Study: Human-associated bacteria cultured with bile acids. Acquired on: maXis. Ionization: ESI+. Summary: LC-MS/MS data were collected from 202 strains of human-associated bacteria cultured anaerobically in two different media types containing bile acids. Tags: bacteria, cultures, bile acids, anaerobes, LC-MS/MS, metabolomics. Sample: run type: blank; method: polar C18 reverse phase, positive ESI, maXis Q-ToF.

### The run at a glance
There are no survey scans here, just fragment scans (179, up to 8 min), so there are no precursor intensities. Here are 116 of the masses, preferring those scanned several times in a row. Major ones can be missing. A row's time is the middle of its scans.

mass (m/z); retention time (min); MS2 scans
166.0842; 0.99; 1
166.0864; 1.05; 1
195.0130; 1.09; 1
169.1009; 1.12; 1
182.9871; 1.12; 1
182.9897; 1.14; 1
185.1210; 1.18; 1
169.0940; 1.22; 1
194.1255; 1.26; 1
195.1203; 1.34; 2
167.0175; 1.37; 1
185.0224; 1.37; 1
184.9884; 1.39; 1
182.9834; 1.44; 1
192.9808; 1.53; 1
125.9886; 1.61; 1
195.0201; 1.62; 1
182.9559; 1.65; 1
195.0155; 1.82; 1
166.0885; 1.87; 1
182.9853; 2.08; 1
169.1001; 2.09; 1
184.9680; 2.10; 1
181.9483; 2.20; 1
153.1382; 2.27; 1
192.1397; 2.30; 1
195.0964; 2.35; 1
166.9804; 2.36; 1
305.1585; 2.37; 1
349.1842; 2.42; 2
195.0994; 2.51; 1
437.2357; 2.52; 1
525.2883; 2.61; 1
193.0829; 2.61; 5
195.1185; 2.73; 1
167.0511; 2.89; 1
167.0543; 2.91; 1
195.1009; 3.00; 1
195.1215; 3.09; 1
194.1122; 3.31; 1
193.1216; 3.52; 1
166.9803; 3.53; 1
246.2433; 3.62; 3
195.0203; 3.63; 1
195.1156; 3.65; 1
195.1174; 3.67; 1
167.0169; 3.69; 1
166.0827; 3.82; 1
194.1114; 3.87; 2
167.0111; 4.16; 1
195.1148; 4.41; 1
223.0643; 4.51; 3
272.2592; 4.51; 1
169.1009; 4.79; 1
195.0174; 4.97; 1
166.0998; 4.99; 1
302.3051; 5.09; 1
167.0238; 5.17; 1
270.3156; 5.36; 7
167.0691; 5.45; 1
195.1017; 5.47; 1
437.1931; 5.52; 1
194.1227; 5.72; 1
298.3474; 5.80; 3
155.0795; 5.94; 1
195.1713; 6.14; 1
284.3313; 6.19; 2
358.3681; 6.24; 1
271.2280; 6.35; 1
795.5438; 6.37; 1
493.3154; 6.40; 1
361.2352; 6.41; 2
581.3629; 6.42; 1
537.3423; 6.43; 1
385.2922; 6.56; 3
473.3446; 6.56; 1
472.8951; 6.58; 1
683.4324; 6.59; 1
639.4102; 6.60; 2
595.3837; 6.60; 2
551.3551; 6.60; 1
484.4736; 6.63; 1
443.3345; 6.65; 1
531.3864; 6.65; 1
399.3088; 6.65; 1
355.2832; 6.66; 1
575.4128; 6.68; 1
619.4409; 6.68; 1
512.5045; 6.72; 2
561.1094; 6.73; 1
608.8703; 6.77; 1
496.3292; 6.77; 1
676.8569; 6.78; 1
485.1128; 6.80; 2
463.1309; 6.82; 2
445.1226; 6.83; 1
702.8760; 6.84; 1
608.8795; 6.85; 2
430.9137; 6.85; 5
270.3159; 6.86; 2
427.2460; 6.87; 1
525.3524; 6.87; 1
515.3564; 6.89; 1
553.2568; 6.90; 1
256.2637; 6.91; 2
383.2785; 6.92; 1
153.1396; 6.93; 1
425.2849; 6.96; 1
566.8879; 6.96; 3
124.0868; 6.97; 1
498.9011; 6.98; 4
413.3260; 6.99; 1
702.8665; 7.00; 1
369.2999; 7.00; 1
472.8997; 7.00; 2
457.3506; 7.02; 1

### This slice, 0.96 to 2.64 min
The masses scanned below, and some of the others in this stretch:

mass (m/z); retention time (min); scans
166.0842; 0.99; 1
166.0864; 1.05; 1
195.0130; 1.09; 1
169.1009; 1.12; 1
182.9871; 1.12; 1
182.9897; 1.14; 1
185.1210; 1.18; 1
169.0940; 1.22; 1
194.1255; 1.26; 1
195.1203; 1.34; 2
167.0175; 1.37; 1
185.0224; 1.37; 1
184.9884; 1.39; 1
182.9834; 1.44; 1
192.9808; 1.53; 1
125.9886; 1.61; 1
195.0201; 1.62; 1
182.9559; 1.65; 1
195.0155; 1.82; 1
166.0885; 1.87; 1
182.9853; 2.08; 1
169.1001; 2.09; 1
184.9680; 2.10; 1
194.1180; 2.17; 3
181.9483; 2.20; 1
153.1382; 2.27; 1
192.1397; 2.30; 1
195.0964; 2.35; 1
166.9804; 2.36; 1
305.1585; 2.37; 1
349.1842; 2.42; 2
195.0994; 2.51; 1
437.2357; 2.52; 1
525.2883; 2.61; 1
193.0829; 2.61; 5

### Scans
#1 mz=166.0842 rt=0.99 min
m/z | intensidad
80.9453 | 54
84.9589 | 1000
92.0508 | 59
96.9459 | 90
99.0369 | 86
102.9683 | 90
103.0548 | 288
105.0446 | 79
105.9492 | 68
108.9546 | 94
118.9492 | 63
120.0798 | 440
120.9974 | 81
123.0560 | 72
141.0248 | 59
Mass differences fit CH2O2 to 120.0798. Low-mass fragments fit 120.0798 C8H10N+, 105.0446 C6H5N2+. No formula scored well. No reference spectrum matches.

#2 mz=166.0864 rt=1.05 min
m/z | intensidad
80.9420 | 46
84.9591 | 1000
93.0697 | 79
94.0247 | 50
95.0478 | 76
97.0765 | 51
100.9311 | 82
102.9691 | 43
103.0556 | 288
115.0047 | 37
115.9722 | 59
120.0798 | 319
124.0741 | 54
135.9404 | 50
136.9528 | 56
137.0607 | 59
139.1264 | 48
Mass differences fit CH2O2 to 120.0798. Composition C9H12NO2+; not identified further. This scan alone may not settle the call. Some main peaks are unassigned, so the spectrum may be mixed.

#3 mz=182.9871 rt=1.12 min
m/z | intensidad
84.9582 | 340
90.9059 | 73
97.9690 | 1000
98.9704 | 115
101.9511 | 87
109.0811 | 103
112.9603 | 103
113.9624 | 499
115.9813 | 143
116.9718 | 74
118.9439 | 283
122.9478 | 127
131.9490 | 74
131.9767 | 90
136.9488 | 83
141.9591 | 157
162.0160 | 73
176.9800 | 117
Likely inorganic or metal-containing ion. Confidence 0.65.

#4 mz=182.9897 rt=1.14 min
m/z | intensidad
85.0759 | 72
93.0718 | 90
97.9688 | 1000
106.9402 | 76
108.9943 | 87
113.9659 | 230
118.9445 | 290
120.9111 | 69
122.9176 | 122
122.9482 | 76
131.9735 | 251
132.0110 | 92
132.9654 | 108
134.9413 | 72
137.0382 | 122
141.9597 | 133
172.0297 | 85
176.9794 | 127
Likely inorganic or metal-containing ion. Confidence 0.65.

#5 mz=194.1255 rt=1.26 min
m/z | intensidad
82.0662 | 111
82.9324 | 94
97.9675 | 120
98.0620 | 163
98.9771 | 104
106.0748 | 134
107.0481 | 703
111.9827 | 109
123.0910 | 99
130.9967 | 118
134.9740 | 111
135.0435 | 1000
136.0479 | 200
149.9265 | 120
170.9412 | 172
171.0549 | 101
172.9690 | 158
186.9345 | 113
No formula scored well. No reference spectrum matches.

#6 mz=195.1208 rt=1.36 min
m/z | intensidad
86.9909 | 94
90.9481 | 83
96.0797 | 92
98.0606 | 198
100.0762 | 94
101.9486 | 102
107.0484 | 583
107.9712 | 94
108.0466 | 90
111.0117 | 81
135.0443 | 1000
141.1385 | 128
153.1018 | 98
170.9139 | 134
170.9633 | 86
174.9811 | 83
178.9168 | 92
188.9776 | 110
Best ion formula, uncertain: C11H16NO2+. What was isolated is the M+1 isotope of that ion. Confidence 0.67.

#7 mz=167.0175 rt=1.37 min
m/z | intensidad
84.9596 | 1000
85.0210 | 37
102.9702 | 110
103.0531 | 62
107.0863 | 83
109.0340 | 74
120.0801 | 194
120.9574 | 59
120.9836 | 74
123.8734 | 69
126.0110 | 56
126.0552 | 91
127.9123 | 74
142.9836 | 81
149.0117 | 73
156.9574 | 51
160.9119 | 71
No formula scored well. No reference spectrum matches.

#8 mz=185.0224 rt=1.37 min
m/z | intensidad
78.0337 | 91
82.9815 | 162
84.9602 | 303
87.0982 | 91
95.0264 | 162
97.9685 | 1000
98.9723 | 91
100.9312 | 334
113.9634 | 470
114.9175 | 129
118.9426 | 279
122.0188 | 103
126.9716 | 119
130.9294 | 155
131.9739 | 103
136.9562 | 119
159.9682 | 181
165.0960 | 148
Likely inorganic or metal-containing ion. Confidence 0.65.

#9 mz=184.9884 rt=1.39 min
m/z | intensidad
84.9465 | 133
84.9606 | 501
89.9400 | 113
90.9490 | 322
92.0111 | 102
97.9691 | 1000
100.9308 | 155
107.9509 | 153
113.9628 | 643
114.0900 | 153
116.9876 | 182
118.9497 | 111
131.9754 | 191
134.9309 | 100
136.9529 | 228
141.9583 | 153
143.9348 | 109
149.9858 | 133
Likely inorganic or metal-containing ion. Confidence 0.65.

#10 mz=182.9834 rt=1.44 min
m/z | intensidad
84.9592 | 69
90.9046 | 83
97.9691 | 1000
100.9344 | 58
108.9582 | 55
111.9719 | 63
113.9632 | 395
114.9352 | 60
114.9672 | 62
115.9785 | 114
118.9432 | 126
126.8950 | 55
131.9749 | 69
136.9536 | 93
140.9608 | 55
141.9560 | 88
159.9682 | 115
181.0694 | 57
Likely inorganic or metal-containing ion. Confidence 0.80.

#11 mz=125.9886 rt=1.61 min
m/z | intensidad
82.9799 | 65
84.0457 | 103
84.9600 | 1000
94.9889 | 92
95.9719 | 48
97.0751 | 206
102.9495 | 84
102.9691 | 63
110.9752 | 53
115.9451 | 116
Likely inorganic or metal-containing ion. Confidence 0.65.

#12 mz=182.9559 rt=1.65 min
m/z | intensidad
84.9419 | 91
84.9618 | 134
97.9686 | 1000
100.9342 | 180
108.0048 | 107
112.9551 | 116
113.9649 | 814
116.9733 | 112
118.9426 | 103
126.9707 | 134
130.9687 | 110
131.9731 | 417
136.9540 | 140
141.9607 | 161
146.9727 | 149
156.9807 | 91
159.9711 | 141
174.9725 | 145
Likely inorganic or metal-containing ion. Confidence 0.65.

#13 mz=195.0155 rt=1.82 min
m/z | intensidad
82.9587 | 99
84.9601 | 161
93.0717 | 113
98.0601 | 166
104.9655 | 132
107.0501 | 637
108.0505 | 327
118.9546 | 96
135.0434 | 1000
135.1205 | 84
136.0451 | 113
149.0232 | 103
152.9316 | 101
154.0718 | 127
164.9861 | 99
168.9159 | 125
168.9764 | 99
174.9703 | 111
No formula scored well. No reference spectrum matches.

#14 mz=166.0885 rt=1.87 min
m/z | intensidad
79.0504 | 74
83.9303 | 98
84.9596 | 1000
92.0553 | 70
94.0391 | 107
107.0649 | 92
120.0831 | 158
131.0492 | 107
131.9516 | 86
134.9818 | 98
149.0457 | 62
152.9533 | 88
Mass differences fit CH2O2 to 120.0831. No formula scored well. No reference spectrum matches.

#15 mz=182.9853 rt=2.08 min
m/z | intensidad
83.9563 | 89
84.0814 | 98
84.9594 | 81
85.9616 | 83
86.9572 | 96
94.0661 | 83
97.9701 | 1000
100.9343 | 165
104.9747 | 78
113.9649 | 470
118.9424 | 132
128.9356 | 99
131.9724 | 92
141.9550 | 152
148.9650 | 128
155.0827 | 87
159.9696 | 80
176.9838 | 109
Likely inorganic or metal-containing ion. Confidence 0.65.

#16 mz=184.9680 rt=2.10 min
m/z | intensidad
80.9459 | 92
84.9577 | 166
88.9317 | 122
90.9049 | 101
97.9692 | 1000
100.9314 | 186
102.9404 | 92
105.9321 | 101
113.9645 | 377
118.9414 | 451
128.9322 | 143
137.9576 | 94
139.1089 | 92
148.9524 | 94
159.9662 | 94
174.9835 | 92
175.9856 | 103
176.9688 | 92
Likely inorganic or metal-containing ion. Confidence 0.65.

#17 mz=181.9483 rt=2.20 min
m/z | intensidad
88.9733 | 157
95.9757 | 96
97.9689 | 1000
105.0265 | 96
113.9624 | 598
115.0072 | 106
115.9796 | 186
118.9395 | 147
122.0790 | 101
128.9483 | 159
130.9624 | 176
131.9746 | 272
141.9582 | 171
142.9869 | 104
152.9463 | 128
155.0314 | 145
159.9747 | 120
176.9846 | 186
Likely inorganic or metal-containing ion. Confidence 0.65.

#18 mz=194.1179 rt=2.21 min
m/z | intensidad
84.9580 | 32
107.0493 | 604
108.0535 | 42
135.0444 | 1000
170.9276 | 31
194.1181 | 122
Mass differences fit C3H9N to 135.0444. Composition C11H16NO2+; not identified further. This scan alone may not settle the call. Confidence 0.97.

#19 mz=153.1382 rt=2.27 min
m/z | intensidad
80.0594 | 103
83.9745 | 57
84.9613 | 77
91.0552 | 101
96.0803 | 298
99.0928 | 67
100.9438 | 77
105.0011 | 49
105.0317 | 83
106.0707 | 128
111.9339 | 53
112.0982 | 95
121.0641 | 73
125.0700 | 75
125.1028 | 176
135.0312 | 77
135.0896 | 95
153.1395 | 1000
Best ion formula, uncertain: C9H17N2+.

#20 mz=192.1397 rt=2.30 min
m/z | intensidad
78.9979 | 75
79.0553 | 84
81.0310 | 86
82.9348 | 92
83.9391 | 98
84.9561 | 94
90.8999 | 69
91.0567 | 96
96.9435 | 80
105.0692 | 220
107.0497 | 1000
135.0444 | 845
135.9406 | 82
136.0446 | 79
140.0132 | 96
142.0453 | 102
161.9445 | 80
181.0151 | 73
Composition C12H18NO+; not identified further. This scan alone may not settle the call. Confidence 0.96.

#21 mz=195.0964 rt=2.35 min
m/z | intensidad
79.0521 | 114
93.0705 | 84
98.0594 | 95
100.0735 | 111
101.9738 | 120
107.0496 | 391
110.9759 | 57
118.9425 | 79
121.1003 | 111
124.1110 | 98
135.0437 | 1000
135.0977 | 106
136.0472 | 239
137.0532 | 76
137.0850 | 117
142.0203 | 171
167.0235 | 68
Low-mass fragments fit 93.0705 C7H9+. No formula scored well. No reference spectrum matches.

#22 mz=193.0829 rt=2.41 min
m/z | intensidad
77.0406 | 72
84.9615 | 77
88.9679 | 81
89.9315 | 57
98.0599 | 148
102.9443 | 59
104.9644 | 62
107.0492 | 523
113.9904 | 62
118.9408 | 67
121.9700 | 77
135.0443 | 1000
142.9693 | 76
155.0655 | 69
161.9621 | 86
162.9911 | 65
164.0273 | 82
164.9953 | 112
Best ion formula, uncertain: C9H14NaO3+. This scan alone may not settle the call.

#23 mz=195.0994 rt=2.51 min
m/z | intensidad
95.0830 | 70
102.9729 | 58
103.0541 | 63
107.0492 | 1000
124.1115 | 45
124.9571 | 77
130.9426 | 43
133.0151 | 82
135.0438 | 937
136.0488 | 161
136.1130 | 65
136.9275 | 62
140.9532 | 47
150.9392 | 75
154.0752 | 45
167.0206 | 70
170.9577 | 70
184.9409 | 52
No formula scored well. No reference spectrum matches.

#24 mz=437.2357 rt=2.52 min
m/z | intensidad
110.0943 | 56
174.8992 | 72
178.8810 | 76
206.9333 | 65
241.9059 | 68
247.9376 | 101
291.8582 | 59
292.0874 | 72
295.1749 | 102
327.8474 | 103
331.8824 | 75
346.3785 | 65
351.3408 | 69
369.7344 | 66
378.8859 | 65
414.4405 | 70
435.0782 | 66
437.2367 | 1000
Best ion formula, uncertain: C19H34N4NaO6+. This ion alone may not settle the call.

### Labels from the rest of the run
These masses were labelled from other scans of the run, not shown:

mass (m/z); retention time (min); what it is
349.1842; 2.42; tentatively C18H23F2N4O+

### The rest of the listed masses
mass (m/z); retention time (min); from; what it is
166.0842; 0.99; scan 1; unknown
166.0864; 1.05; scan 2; probably C9H12NO2+ (the spectrum may be mixed)
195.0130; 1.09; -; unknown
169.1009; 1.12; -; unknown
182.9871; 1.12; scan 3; probably an inorganic or metal-containing ion
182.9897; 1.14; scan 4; probably an inorganic or metal-containing ion
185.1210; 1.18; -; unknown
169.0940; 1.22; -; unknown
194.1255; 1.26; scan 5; unknown
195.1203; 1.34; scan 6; perhaps an isotope peak of C11H16NO2+
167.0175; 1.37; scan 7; unknown
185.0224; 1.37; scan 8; probably an inorganic or metal-containing ion
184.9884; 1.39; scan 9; probably an inorganic or metal-containing ion
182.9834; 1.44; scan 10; probably an inorganic or metal-containing ion
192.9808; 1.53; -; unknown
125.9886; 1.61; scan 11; probably an inorganic or metal-containing ion
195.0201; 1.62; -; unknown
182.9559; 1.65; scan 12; probably an inorganic or metal-containing ion
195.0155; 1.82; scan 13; unknown
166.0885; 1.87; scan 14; unknown
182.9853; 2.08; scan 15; probably an inorganic or metal-containing ion
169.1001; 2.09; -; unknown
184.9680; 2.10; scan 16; probably an inorganic or metal-containing ion
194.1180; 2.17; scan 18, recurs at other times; probably C11H16NO2+ (perhaps background, or a peak's tail)
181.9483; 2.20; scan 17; probably an inorganic or metal-containing ion
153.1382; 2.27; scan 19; tentatively C9H17N2+
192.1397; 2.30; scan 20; probably C12H18NO+
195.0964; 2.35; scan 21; unknown
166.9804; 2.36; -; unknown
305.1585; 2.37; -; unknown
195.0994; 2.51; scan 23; unknown
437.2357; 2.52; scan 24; tentatively C19H34N4NaO6+
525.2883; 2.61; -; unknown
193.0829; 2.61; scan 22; tentatively C9H14NaO3+